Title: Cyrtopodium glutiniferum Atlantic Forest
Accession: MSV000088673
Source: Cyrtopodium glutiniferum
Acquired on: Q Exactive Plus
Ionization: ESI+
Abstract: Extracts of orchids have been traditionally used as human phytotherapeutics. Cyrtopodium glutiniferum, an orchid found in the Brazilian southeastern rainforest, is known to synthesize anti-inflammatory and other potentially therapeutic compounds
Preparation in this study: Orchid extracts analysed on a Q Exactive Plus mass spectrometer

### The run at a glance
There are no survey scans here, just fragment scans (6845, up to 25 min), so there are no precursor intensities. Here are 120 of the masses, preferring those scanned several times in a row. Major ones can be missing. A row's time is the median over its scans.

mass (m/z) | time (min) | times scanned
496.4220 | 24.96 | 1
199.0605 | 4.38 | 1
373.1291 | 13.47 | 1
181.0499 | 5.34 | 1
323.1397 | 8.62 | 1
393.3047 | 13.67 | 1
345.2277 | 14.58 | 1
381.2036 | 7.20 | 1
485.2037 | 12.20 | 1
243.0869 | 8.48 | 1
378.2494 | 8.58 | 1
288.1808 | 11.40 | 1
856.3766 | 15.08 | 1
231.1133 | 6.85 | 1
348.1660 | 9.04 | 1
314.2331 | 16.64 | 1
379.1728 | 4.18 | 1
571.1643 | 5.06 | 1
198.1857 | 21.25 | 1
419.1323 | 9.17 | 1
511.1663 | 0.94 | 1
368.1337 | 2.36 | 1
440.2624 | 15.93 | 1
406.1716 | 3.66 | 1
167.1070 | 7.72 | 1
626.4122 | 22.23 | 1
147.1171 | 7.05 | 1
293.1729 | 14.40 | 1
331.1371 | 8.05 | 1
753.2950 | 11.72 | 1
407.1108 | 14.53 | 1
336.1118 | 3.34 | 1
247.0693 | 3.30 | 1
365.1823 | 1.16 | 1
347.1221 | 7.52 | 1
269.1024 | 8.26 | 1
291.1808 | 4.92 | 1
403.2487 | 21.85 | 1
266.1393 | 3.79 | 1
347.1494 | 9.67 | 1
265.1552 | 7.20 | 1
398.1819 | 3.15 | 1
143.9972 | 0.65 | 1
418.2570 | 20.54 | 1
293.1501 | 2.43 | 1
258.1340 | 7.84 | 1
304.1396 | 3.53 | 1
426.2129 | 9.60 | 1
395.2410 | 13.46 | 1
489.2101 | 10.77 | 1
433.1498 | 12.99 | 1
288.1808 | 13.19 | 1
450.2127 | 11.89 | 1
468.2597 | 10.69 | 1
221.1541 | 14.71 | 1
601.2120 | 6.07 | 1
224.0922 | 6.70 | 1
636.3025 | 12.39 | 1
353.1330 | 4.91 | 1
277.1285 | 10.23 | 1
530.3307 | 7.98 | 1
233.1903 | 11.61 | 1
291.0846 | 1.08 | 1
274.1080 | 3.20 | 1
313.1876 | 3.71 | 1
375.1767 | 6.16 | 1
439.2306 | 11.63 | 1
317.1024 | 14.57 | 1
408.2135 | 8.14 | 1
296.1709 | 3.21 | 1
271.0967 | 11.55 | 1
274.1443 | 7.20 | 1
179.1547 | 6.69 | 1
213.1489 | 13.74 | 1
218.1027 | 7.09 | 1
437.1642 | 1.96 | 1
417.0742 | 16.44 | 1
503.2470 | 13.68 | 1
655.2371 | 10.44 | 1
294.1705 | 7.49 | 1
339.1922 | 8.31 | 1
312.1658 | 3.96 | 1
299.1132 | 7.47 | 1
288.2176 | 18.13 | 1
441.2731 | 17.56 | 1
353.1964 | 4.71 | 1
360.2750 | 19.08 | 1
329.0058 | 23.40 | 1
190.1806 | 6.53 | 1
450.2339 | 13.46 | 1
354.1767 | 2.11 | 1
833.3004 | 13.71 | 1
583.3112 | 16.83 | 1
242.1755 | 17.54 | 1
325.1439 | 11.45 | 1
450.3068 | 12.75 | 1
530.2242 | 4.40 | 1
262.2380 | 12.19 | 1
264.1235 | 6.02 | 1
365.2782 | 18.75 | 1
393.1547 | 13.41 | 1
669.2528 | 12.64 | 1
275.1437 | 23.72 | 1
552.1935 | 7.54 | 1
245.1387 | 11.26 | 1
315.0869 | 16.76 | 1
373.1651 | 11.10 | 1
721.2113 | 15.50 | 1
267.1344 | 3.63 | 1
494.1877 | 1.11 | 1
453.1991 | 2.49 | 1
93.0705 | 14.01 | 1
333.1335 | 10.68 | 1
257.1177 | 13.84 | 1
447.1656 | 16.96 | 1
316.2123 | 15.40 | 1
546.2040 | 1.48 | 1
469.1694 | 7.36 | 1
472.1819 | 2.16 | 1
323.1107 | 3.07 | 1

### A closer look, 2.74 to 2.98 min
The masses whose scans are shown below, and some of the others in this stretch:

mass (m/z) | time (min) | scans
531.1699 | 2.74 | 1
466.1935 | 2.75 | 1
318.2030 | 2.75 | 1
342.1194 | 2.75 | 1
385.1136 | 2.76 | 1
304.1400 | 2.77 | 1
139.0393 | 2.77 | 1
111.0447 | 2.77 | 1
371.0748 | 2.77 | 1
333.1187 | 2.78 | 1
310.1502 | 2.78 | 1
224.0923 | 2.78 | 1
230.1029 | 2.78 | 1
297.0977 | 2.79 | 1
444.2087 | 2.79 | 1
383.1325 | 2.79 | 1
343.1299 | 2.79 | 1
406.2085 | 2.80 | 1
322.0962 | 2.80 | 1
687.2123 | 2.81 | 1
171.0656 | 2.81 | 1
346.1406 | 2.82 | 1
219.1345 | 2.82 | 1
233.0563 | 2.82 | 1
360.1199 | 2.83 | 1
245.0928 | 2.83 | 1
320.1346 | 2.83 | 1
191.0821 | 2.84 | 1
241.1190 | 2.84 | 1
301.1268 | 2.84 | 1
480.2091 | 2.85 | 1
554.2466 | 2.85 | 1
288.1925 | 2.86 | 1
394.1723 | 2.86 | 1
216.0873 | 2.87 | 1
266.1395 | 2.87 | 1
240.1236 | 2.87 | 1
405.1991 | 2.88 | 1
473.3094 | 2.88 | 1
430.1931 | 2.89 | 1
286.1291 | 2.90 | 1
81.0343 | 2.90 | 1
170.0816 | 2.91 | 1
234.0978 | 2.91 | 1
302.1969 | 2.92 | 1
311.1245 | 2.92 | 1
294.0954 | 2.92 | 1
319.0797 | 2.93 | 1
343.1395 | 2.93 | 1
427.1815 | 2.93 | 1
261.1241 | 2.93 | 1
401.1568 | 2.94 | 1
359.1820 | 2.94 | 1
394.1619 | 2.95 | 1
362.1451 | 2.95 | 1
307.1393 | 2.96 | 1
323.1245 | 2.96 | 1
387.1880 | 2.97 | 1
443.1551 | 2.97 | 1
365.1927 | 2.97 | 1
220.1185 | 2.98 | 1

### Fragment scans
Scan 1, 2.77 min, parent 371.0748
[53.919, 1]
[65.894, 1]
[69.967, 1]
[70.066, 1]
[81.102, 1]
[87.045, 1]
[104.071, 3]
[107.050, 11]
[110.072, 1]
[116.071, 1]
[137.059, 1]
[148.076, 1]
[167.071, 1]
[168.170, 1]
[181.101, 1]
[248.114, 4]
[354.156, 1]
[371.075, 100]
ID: Likely formula C14H20O9 ([M+K]+, ion C14H20KO9+). This ion alone may not settle the call.
Peaks: 371.075: C14H20KO9+ (precursor); 167.071: C9H11O3+; 107.050: C7H7O+; 87.045: C4H7O2+

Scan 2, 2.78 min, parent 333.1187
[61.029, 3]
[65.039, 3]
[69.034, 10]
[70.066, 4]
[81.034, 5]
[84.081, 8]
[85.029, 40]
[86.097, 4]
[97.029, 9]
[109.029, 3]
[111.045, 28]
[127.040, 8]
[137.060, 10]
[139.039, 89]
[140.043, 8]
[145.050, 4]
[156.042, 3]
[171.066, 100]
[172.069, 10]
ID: Appears at about the same time as scan 1, and the two masses fit one molecule, C14H20O9, as [M+K]+ there and [M+H]+ here. The ion is then C14H21O9+.
Peaks: 171.066: C8H11O4+ (loss of C6H10O5); 145.050: C6H9O4+ (loss of C8H12O5); 139.039: C7H7O3+ (loss of C7H14O6); 137.060: C8H9O2+ (loss of C6H12O7); 127.040: C6H7O3+; 111.045: C6H7O2+; 97.029: C5H5O2+; 85.029: C4H5O2+; 81.034: C5H5O+; 69.034: C4H5O+
Structure candidates for C14H20O9 [M+H]+, most likely first: 0.07 Koaburaside, COc1cc(OC2OC(CO)C(O)C(O)C2O)cc(OC)c1O; 0.03 Leonuriside A, COc1cc(O)cc(OC)c1OC1OC(CO)C(O)C(O)C1O; 0.90 none of these

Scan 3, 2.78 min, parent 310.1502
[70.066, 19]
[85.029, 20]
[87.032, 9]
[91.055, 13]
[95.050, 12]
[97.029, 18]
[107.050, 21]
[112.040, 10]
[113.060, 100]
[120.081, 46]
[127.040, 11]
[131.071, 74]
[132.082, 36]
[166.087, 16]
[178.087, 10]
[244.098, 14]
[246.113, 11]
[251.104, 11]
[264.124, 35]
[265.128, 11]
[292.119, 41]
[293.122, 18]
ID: Composition C12H24NO8+; not identified further.
Peaks: 178.087: C10H12NO2+; 166.087: C9H12NO2+; 131.071: C6H11O3+ (loss of C6H13NO5); 127.040: C6H7O3+; 113.060: C6H9O2+ (loss of C6H15NO6); 107.050: C7H7O+; 97.029: C5H5O2+; 95.050: C6H7O+; 91.055: C7H7+; 85.029: C4H5O2+

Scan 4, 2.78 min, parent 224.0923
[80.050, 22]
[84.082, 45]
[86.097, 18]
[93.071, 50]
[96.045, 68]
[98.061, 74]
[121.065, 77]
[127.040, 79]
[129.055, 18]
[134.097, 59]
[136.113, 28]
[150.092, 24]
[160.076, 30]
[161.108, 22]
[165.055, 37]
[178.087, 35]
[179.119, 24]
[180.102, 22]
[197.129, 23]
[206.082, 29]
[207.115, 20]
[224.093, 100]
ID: Composition C11H14NO4+; not identified further.
Peaks: 224.093: C11H14NO4+ (precursor); 206.082: C11H12NO3+ (loss of H2O); 180.102: C10H14NO2+ (loss of CO2); 178.087: C10H12NO2+ (loss of CH2O2); 165.055: C9H9O3+ (loss of C2H5NO); 160.076: C10H10NO+ (loss of CH2O2 + H2O); 150.092: C9H12NO+ (loss of C2H2O3); 136.113: C9H14N+ (loss of C2O4); 134.097: C9H12N+ (loss of C2H2O4); 129.055: C6H9O3+ (loss of C5H5NO); 127.040: C6H7O3+ (loss of C5H7NO); 121.065: C8H9O+ (loss of C3H5NO3); 98.061: C5H8NO+ (loss of C6H6O3); 96.045: C5H6NO+ (loss of C6H8O3); 93.071: C7H9+ (loss of C4H5NO4); 84.082: C5H10N+ (loss of C6H4O4); 80.050: C5H6N+ (loss of C6H8O4)

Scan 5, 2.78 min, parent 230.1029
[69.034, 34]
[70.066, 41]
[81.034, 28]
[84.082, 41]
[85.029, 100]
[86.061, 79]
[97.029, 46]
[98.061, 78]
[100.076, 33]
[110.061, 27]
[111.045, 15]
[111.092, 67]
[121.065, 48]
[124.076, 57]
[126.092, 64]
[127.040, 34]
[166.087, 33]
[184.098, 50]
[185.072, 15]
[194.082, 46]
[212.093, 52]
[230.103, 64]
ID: Composition C10H16NO5+; not identified further.
Peaks: 230.103: C10H16NO5+ (precursor); 212.093: C10H14NO4+ (loss of H2O); 194.082: C10H12NO3+ (loss of 2 H2O); 184.098: C9H14NO3+ (loss of CH2O2); 166.087: C9H12NO2+ (loss of CH2O2 + H2O); 127.040: C6H7O3+ (loss of C4H9NO2); 126.092: C7H12NO+ (loss of C3H4O4); 124.076: C7H10NO+ (loss of C3H6O4); 121.065: C8H9O+ (loss of C2H7NO4); 111.045: C6H7O2+ (loss of C4H9NO3); 110.061: C6H8NO+ (loss of C4H8O4); 100.076: C5H10NO+ (loss of C5H6O4); 98.061: C5H8NO+ (loss of C5H8O4); 97.029: C5H5O2+ (loss of C5H11NO3); 86.061: C4H8NO+ (loss of C6H8O4); 85.029: C4H5O2+ (loss of C6H11NO3); 84.082: C5H10N+ (loss of C5H6O5); 81.034: C5H5O+ (loss of C5H11NO4); 70.066: C4H8N+ (loss of C6H8O5); 69.034: C4H5O+ (loss of C6H11NO4)
Structure candidates for C10H17NO6 [M+H-H2O]+, most likely first: 0.17 Linamarin, CC(C)(C#N)OC1OC(CO)C(O)C(O)C1O; 0.83 none of these

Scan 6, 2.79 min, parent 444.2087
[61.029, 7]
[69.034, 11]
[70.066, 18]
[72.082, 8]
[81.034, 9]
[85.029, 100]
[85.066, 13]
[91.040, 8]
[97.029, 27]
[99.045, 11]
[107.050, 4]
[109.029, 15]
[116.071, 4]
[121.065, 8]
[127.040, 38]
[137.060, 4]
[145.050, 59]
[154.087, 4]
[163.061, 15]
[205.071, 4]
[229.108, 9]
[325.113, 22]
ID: Likely formula C17H30O12 ([M+NH4]+, ion C17H34NO12+).
Peaks: 229.108: C11H17O5+; 163.061: C6H11O5+; 145.050: C6H9O4+; 137.060: C8H9O2+; 127.040: C6H7O3+; 121.065: C8H9O+; 109.029: C6H5O2+; 107.050: C7H7O+; 99.045: C5H7O2+; 97.029: C5H5O2+; 91.040: C3H7O3+; 85.066: C5H9O+; 85.029: C4H5O2+; 81.034: C5H5O+; 69.034: C4H5O+; 61.029: C2H5O2+

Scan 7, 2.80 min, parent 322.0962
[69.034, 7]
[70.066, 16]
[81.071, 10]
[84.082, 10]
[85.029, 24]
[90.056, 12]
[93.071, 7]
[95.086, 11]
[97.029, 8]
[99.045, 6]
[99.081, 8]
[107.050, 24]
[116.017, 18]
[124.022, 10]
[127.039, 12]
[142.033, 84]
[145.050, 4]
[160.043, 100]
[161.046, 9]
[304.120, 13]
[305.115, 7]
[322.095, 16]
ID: Composition C12H20NO7S+; not identified further.
Peaks: 322.095: C12H20NO7S+ (precursor); 160.043: C6H10NO2S+ (loss of C6H10O5); 145.050: C6H9O4+ (loss of C6H11NO3S); 142.033: C6H8NOS+ (loss of C6H12O6); 127.039: C6H7O3+ (loss of C6H13NO4S); 124.022: C6H6NS+ (loss of C6H14O7); 116.017: C4H6NOS+; 107.050: C7H7O+; 99.081: C6H11O+; 99.045: C5H7O2+; 97.029: C5H5O2+; 95.086: C7H11+; 93.071: C7H9+; 90.056: C3H8NO2+; 85.029: C4H5O2+; 84.082: C5H10N+; 81.071: C6H9+; 70.066: C4H8N+; 69.034: C4H5O+

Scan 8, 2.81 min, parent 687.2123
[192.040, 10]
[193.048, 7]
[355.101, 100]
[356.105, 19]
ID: Elutes with scan 1, and the two masses fit one molecule, C14H20O9, as [M+K]+ there and [2M+Na]+ here. So this ion is probably C28H40NaO18+.
Peaks: 355.101: C14H20NaO9+; 193.048: C8H10NaO4+; 192.040: C8H9NaO4+•

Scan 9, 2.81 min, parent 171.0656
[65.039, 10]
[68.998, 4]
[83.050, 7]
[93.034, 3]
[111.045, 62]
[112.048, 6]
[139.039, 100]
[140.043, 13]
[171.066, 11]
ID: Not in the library, but it fragments like 2,6-Dimethoxy-4-methylphenol (COc1cc(C)cc(OC)c1O) offset by +1.9793 = +O -CH2. Ion C8H11O4+, neutral C8H10O4. The formula is firmer than the structure.
Peaks: 171.066: C8H11O4+ (precursor); 139.039: C7H7O3+ (loss of CH4O); 111.045: C6H7O2+ (loss of C2H4O2); 93.034: C6H5O+ (loss of C2H6O3); 83.050: C5H7O+ (loss of C3H4O3); 65.039: C5H5+ (loss of C3H6O4)

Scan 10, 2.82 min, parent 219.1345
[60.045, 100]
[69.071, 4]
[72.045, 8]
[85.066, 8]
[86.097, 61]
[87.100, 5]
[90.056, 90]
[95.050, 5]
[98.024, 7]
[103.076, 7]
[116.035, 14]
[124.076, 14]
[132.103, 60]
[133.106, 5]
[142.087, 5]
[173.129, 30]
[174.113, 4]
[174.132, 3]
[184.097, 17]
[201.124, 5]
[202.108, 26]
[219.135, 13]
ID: Composition C9H19N2O4+; not identified further. Likely class: Carboxylic acids and derivatives.
Peaks: 219.135: C9H19N2O4+ (precursor); 202.108: C9H16NO4+ (loss of NH3); 201.124: C9H17N2O3+ (loss of H2O); 184.097: C9H14NO3+ (loss of H2O + NH3); 173.129: C8H17N2O2+ (loss of CH2O2); 142.087: C7H12NO2+ (loss of C2H7NO2); 132.103: C6H14NO2+ (loss of C3H5NO2); 124.076: C7H10NO+; 116.035: C4H6NO3+ (loss of C5H13NO); 103.076: C5H11O2+ (loss of C4H8N2O2); 98.024: C4H4NO2+; 95.050: C6H7O+; 90.056: C3H8NO2+ (loss of C6H11NO2); 86.097: C5H12N+ (loss of C4H7NO4); 85.066: C5H9O+ (loss of C4H10N2O3); 72.045: C3H6NO+ (loss of C6H13NO3); 60.045: C2H6NO+ (loss of C7H13NO3)

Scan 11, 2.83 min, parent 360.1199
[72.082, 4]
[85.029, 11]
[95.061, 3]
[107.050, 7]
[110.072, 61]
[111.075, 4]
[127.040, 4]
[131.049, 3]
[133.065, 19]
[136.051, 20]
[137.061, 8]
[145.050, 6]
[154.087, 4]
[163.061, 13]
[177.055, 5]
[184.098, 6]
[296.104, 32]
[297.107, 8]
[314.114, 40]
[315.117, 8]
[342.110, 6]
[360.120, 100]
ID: Likely formula C17H17N3O6 ([M+H]+, ion C17H18N3O6+). Likely class: Carboxylic acids and derivatives.
Peaks: 360.120: C17H18N3O6+ (precursor); 342.110: C17H16N3O5+ (loss of H2O); 314.114: C16H16N3O4+ (loss of CH2O2); 296.104: C16H14N3O3+ (loss of CH2O2 + H2O); 184.098: C9H14NO3+ (loss of C8H4N2O3); 177.055: C10H9O3+ (loss of C7H9N3O3); 163.061: C6H11O5+ (loss of C11H7N3O); 154.087: C8H12NO2+; 145.050: C6H9O4+; 137.061: C8H9O2+; 136.051: C6H6N3O+; 133.065: C9H9O+; 131.049: C9H7O+; 127.040: C6H7O3+; 110.072: C5H8N3+; 107.050: C7H7O+; 95.061: C5H7N2+; 85.029: C4H5O2+; 72.082: C4H10N+

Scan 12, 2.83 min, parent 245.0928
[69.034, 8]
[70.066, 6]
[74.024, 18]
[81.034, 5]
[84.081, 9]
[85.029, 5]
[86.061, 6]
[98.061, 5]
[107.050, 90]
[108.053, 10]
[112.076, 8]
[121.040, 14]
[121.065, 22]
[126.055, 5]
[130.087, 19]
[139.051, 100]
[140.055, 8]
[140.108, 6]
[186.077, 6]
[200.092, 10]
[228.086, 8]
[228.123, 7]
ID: Likely formula C13H12N2O3 ([M+H]+, ion C13H13N2O3+).
Peaks: 139.051: C6H7N2O2+ (loss of C7H6O); 126.055: C6H8NO2+ (loss of C7H5NO); 121.065: C8H9O+ (loss of C5H4N2O2); 121.040: C6H5N2O+ (loss of C7H8O2); 107.050: C7H7O+ (loss of C6H6N2O2); 98.061: C5H8NO+ (loss of C8H5NO2); 86.061: C4H8NO+ (loss of C9H5NO2); 85.029: C4H5O2+ (loss of C9H8N2O); 81.034: C5H5O+ (loss of C8H8N2O2); 74.024: C2H4NO2+ (loss of C11H9NO); 70.066: C4H8N+ (loss of C9H5NO3); 69.034: C4H5O+ (loss of C9H8N2O2)

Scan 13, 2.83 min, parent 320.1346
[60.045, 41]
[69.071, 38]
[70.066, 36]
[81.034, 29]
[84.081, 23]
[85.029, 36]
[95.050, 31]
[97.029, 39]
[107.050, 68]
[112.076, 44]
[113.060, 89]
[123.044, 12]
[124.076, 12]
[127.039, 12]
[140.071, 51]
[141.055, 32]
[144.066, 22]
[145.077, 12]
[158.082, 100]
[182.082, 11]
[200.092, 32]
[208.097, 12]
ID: Best ion formula, uncertain: C13H22NO8+.
Peaks: 208.097: C11H14NO3+; 182.082: C9H12NO3+ (loss of C4H10O5); 158.082: C7H12NO3+ (loss of C6H10O5); 144.066: C6H10NO3+ (loss of C7H12O5); 141.055: C7H9O3+ (loss of C6H13NO5); 140.071: C7H10NO2+ (loss of C6H12O6); 127.039: C6H7O3+ (loss of C7H15NO5); 124.076: C7H10NO+ (loss of C6H12O7); 123.044: C7H7O2+ (loss of C6H15NO6); 113.060: C6H9O2+; 112.076: C6H10NO+; 107.050: C7H7O+; 97.029: C5H5O2+; 95.050: C6H7O+; 85.029: C4H5O2+; 84.081: C5H10N+; 81.034: C5H5O+; 70.066: C4H8N+; 69.071: C5H9+; 60.045: C2H6NO+

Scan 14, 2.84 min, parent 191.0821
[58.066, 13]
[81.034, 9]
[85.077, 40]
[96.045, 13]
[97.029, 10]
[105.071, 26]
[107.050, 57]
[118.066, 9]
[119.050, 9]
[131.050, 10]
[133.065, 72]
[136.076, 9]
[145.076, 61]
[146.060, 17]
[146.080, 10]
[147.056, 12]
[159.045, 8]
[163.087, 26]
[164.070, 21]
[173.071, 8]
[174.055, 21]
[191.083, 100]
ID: Composition C10H11N2O2+; not identified further.
Peaks: 191.083: C10H11N2O2+ (precursor); 174.055: C10H8NO2+ (loss of NH3); 173.071: C10H9N2O+ (loss of H2O); 163.087: C9H11N2O+ (loss of CO); 147.056: C8H7N2O+ (loss of C2H4O); 146.060: C9H8NO+ (loss of CH3NO); 145.076: C9H9N2+ (loss of CH2O2); 136.076: C8H10NO+ (loss of C2HNO); 133.065: C9H9O+ (loss of CH2N2O); 131.050: C9H7O+ (loss of CH4N2O); 119.050: C8H7O+ (loss of C2H4N2O); 118.066: C8H8N+ (loss of C2H3NO2); 107.050: C7H7O+ (loss of C3H4N2O); 105.071: C8H9+ (loss of C2H2N2O2); 97.029: C5H5O2+ (loss of C5H6N2); 96.045: C5H6NO+ (loss of C5H5NO); 81.034: C5H5O+ (loss of C5H6N2O)

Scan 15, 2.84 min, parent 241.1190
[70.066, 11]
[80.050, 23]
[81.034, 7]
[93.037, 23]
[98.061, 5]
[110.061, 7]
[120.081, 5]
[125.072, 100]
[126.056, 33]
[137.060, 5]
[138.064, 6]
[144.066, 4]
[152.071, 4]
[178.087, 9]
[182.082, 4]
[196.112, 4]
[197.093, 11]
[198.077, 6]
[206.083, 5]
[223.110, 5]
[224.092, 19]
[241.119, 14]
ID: Best ion formula, uncertain: C11H17N2O4+.
Peaks: 241.119: C11H17N2O4+ (precursor); 223.110: C11H15N2O3+ (loss of H2O); 206.083: C11H12NO3+ (loss of H2O + NH3); 198.077: C9H12NO4+ (loss of C2H5N); 197.093: C9H13N2O3+ (loss of C2H4O); 182.082: C9H12NO3+ (loss of C2H5NO); 178.087: C10H12NO2+ (loss of CH5NO2); 152.071: C8H10NO2+ (loss of C3H7NO2); 144.066: C6H10NO3+ (loss of C5H7NO); 137.060: C8H9O2+ (loss of C3H8N2O2); 126.056: C6H8NO2+ (loss of C5H9NO2); 125.072: C6H9N2O+ (loss of C5H8O3); 120.081: C8H10N+ (loss of C3H7NO4); 110.061: C6H8NO+ (loss of C5H9NO3); 98.061: C5H8NO+ (loss of C6H9NO3); 81.034: C5H5O+ (loss of C6H12N2O3); 80.050: C5H6N+ (loss of C6H11NO4); 70.066: C4H8N+ (loss of C7H9NO4)

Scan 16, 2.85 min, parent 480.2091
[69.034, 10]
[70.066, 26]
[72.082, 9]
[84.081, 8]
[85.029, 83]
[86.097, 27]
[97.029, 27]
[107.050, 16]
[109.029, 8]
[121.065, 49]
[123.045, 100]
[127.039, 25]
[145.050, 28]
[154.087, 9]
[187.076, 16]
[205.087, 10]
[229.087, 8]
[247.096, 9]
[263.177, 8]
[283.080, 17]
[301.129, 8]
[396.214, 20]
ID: Composition C20H34NO12+; not identified further.
Peaks: 229.087: C14H13O3+; 205.087: C12H13O3+; 187.076: C12H11O2+; 154.087: C8H12NO2+; 145.050: C6H9O4+; 127.039: C6H7O3+; 123.045: C7H7O2+; 121.065: C8H9O+; 109.029: C6H5O2+; 107.050: C7H7O+; 97.029: C5H5O2+; 85.029: C4H5O2+; 69.034: C4H5O+

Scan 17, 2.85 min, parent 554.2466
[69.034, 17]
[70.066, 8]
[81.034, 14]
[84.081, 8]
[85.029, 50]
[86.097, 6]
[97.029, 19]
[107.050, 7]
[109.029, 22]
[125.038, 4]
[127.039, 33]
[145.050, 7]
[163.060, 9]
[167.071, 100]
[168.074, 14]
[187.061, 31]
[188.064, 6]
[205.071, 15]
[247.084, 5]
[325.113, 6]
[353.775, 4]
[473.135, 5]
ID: Likely formula C23H36O14 ([M+NH4]+, ion C23H40NO14+).
Peaks: 205.071: C8H13O6+; 187.061: C8H11O5+; 167.071: C9H11O3+; 163.060: C6H11O5+; 145.050: C6H9O4+; 127.039: C6H7O3+; 109.029: C6H5O2+; 107.050: C7H7O+; 97.029: C5H5O2+; 85.029: C4H5O2+; 81.034: C5H5O+; 69.034: C4H5O+

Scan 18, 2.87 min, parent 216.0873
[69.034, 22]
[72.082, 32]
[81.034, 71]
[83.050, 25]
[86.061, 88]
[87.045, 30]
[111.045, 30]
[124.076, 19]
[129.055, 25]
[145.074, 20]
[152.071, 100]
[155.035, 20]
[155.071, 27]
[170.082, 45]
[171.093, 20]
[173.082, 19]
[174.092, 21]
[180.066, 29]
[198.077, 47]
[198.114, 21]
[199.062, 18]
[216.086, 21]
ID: Composition C9H14NO5+; not identified further.
Peaks: 216.086: C9H14NO5+ (precursor); 199.062: C9H11O5+ (loss of NH3); 198.077: C9H12NO4+ (loss of H2O); 180.066: C9H10NO3+ (loss of 2 H2O); 173.082: C8H13O4+ (loss of HNCO); 170.082: C8H12NO3+ (loss of CH2O2); 155.071: C8H11O3+ (loss of CH3NO2); 155.035: C7H7O4+ (loss of C2H7NO); 152.071: C8H10NO2+ (loss of CH2O2 + H2O); 129.055: C6H9O3+ (loss of C3H5NO2); 124.076: C7H10NO+ (loss of C2H4O4); 111.045: C6H7O2+ (loss of C3H7NO3); 87.045: C4H7O2+ (loss of C5H7NO3); 86.061: C4H8NO+ (loss of C5H6O4); 83.050: C5H7O+ (loss of C4H7NO4); 81.034: C5H5O+ (loss of C4H9NO4); 72.082: C4H10N+ (loss of C5H4O5); 69.034: C4H5O+ (loss of C5H9NO4)

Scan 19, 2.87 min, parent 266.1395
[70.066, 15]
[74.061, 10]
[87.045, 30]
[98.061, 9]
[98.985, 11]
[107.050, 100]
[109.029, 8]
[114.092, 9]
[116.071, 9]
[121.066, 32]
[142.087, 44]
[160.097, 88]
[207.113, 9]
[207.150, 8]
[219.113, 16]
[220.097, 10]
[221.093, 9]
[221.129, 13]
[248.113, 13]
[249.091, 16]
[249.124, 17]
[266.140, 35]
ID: Composition C14H20NO4+; not identified further.
Peaks: 266.140: C14H20NO4+ (precursor); 220.097: C12H14NO3+ (loss of C2H6O); 160.097: C7H14NO3+ (loss of C7H6O); 142.087: C7H12NO2+ (loss of C7H8O2); 121.066: C8H9O+ (loss of C6H11NO3); 116.071: C5H10NO2+ (loss of C9H10O2); 114.092: C6H12NO+ (loss of C8H8O3); 109.029: C6H5O2+ (loss of C8H15NO2); 107.050: C7H7O+ (loss of C7H13NO3); 98.061: C5H8NO+ (loss of C9H12O3); 87.045: C4H7O2+ (loss of C10H13NO2); 74.061: C3H8NO+ (loss of C11H12O3); 70.066: C4H8N+ (loss of C10H12O4)

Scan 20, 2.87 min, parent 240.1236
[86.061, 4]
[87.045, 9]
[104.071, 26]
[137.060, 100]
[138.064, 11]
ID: Composition C12H18NO4+; not identified further.
Peaks: 137.060: C8H9O2+ (loss of C4H9NO2); 104.071: C4H10NO2+ (loss of C8H8O2); 87.045: C4H7O2+ (loss of C8H11NO2)

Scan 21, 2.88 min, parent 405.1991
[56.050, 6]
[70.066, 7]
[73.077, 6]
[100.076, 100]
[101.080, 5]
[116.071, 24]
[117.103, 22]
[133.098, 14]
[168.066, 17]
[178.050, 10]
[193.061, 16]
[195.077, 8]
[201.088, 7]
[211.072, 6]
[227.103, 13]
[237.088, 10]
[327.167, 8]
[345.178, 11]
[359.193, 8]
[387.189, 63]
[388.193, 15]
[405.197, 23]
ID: Likely formula C16H28N4O8 ([M+H]+, ion C16H29N4O8+).
Peaks: 405.197: C16H29N4O8+ (precursor); 387.189: C16H27N4O7+ (loss of H2O); 345.178: C14H25N4O6+ (loss of C2H4O2); 327.167: C14H23N4O5+ (loss of C2H6O3); 227.103: C10H15N2O4+ (loss of C6H14N2O4); 211.072: C9H11N2O4+ (loss of C7H18N2O4); 201.088: C8H13N2O4+; 195.077: C9H11N2O3+; 193.061: C9H9N2O3+; 178.050: C9H8NO3+; 168.066: C8H10NO3+; 133.098: C5H13N2O2+; 117.103: C5H13N2O+; 116.071: C5H10NO2+; 100.076: C5H10NO+; 73.077: C3H9N2+; 70.066: C4H8N+; 56.050: C3H6N+
Structure candidates for C16H28N4O8 [M+H]+, most likely first: 0.52 CC(=O)NCCCNC(=O)CC(O)(CC(=O)NCCCN(O)C(C)=O)C(=O)O; 0.48 none of these

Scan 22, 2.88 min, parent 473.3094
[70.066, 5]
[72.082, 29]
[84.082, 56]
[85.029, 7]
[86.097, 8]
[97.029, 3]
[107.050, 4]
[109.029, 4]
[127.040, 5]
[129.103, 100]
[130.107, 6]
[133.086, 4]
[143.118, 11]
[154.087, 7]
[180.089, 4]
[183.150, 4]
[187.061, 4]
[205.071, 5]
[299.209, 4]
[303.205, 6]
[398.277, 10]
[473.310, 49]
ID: Likely formula C21H40N6O6 ([M+H]+, ion C21H41N6O6+). Likely class: Polypeptides.
Peaks: 473.310: C21H41N6O6+ (precursor); 398.277: C19H36N5O4+ (loss of C2H5NO2); 303.205: C13H27N4O4+ (loss of C8H14N2O2); 205.071: C8H13O6+; 187.061: C8H11O5+; 154.087: C8H12NO2+; 143.118: C7H15N2O+; 129.103: C6H13N2O+; 127.040: C6H7O3+; 107.050: C7H7O+; 86.097: C5H12N+; 85.029: C4H5O2+; 84.082: C5H10N+; 72.082: C4H10N+; 70.066: C4H8N+

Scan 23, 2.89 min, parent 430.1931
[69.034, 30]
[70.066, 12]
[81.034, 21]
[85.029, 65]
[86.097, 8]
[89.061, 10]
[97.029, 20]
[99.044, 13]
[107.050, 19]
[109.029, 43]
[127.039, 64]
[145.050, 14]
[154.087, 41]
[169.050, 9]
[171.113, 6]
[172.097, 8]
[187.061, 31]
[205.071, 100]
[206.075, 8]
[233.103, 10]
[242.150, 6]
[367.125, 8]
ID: Composition C16H32NO12+; not identified further. Likely class: Organooxygen compounds.
Peaks: 367.125: C14H23O11+; 233.103: C10H17O6+ (loss of C6H15NO6); 205.071: C8H13O6+; 187.061: C8H11O5+; 172.097: C8H14NO3+; 169.050: C8H9O4+; 154.087: C8H12NO2+; 145.050: C6H9O4+; 127.039: C6H7O3+; 109.029: C6H5O2+; 107.050: C7H7O+; 99.044: C5H7O2+; 97.029: C5H5O2+; 89.061: C4H9O2+; 85.029: C4H5O2+; 81.034: C5H5O+; 69.034: C4H5O+

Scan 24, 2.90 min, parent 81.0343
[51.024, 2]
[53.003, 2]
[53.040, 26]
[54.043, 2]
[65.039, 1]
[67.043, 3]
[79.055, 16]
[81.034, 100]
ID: Precursor loses CO to 53.040.

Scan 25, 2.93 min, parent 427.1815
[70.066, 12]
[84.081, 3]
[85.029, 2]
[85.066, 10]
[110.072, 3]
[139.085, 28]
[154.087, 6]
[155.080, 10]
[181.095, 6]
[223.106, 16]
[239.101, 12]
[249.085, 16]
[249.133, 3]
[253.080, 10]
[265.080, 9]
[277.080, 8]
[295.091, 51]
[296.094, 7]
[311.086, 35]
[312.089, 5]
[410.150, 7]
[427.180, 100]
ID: Appears at about the same time as scan 21, and together they fit one molecule, C16H28N4O8, as [M+H]+ there and [M+Na]+ here. [M+Na]+ of C16H28N4O8; a weak lead is CC(=O)NCCCNC(=O)CC(O)(CC(=O)NCCCN(O)C(C)=O)C(=O)O or something close to it.
Peaks: 427.180: C16H28N4NaO8+ (precursor); 311.086: C11H16N2NaO7+ (loss of C5H12N2O); 295.091: C11H16N2NaO6+ (loss of C5H12N2O2); 253.080: C9H14N2NaO5+ (loss of C7H14N2O3); 249.133: C10H18N4NaO2+ (loss of C6H10O6); 249.085: C7H13N4O6+ (loss of C9H15NaO2); 181.095: C7H14N2NaO2+; 155.080: C5H12N2NaO2+; 154.087: C8H12NO2+; 139.085: C5H12N2NaO+; 110.072: C5H8N3+; 85.066: C5H9O+; 85.029: C4H5O2+; 84.081: C5H10N+; 70.066: C4H8N+
Structure candidates for C16H28N4O8 [M+Na]+, most likely first: 0.27 CC(=O)NCCCNC(=O)CC(O)(CC(=O)NCCCN(O)C(C)=O)C(=O)O; 0.73 none of these

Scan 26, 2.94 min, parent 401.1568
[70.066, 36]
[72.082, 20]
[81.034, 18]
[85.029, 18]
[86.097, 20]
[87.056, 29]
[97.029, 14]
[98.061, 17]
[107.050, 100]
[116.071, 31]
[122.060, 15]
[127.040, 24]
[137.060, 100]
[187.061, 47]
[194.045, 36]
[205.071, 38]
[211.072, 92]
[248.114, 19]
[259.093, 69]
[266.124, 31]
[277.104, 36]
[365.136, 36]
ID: Tentative formulas, best first: C17H25N2O9+, score 0.30. Precursor loses 2 H2O to 365.136. Fragments with one fitting formula: 127.040 C6H7O3+, 122.060 C7H8NO+, 116.071 C5H10NO2+, 107.050 C7H7O+, 98.061 C5H8NO+, 97.029 C5H5O2+, 87.056 C3H7N2O+, 86.097 C5H12N+, 85.029 C4H5O2+, 81.034 C5H5O+, 72.082 C4H10N+, 70.066 C4H8N+. Possible markers: 86.097 (leucine or isoleucine immonium), 70.066 (proline immonium).

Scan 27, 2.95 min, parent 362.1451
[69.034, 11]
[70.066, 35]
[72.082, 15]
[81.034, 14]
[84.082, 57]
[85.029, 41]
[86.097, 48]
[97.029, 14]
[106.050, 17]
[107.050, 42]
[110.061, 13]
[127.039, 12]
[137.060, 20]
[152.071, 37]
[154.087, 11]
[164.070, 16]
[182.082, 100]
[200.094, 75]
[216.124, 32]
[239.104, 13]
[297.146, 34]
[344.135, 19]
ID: Likely formula C15H23NO9 ([M+H]+, ion C15H24NO9+).
Peaks: 344.135: C15H22NO8+ (loss of H2O); 216.124: C10H18NO4+ (loss of C5H6O5); 200.094: C9H14NO4+ (loss of C6H10O5); 182.082: C9H12NO3+ (loss of C6H12O6); 154.087: C8H12NO2+; 152.071: C8H10NO2+; 137.060: C8H9O2+; 127.039: C6H7O3+; 110.061: C6H8NO+; 107.050: C7H7O+; 106.050: C3H8NO3+; 97.029: C5H5O2+; 86.097: C5H12N+; 85.029: C4H5O2+; 84.082: C5H10N+; 81.034: C5H5O+; 72.082: C4H10N+; 70.066: C4H8N+; 69.034: C4H5O+

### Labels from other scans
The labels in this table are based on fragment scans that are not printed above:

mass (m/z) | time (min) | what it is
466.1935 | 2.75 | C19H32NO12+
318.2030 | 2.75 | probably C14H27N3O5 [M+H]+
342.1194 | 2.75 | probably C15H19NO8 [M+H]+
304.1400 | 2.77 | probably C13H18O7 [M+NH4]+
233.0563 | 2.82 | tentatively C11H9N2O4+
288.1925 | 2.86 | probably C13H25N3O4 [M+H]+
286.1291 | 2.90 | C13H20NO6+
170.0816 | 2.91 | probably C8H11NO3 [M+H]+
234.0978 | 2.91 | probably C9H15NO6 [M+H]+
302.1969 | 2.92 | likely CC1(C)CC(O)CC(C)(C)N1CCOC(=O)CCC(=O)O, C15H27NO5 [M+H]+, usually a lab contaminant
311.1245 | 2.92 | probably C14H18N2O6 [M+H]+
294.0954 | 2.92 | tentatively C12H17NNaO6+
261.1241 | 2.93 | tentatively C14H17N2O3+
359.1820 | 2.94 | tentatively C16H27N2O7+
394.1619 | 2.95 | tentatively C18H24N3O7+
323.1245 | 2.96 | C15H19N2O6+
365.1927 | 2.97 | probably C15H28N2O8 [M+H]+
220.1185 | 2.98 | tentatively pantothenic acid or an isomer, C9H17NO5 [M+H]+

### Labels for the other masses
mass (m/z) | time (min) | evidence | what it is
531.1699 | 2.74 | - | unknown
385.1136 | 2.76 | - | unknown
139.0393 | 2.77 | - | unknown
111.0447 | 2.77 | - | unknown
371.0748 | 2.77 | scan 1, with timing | probably [M+K]+ of the molecule that gives 333.1187 (C14H20O9)
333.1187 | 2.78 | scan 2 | probably C14H20O9 [M+H]+
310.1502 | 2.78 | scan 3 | C12H24NO8+
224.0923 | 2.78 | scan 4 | C11H14NO4+
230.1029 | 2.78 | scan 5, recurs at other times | C10H16NO5+ (perhaps background, or a peak's tail)
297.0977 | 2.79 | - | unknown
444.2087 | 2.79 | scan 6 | probably C17H30O12 [M+NH4]+
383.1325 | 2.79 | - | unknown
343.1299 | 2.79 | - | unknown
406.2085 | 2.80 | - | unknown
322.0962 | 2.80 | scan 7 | C12H20NO7S+
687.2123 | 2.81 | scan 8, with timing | probably [2M+Na]+ of the molecule that gives 333.1187 (C14H20O9)
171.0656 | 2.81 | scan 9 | C8H11O4+
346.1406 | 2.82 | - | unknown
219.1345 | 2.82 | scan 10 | C9H19N2O4+
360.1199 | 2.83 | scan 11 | probably C17H17N3O6 [M+H]+
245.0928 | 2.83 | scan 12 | probably C13H12N2O3 [M+H]+
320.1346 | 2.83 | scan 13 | tentatively C13H22NO8+
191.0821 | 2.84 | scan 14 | C10H11N2O2+
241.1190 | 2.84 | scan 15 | tentatively C11H17N2O4+
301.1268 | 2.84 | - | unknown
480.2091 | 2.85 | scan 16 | C20H34NO12+
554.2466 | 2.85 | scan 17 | probably C23H36O14 [M+NH4]+
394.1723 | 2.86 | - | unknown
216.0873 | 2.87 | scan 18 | C9H14NO5+
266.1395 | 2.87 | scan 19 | C14H20NO4+
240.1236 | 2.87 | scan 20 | C12H18NO4+
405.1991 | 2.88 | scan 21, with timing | probably [M+H]+ of the molecule that gives 427.1815 (C16H28N4O8)
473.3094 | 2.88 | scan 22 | probably C21H40N6O6 [M+H]+
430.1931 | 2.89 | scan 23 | C16H32NO12+
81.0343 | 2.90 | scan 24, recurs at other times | unknown (perhaps background, or a peak's tail)
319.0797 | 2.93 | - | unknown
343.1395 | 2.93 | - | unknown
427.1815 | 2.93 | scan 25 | tentatively CC(=O)NCCCNC(=O)CC(O)(CC(=O)NCCCN(O)C(C)=O)C(=O)O or an isomer, C16H28N4O8 [M+Na]+
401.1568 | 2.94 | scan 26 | unknown
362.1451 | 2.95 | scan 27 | probably C15H23NO9 [M+H]+
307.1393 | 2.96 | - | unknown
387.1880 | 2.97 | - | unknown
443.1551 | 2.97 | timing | probably [M+K]+ of the molecule that gives 427.1815 (C16H28N4O8)

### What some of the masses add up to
- At 2.78 min, 3 masses probably come from one molecule, C14H20O9: 333.1187 [M+H]+, 371.0748 [M+K]+ and 687.2123 [2M+Na]+.
- At 2.93 min, 3 masses probably come from one molecule, tentatively CC(=O)NCCCNC(=O)CC(O)(CC(=O)NCCCN(O)C(C)=O)C(=O)O or an isomer (C16H28N4O8): 427.1815 [M+Na]+, 405.1991 [M+H]+ and 443.1551 [M+K]+.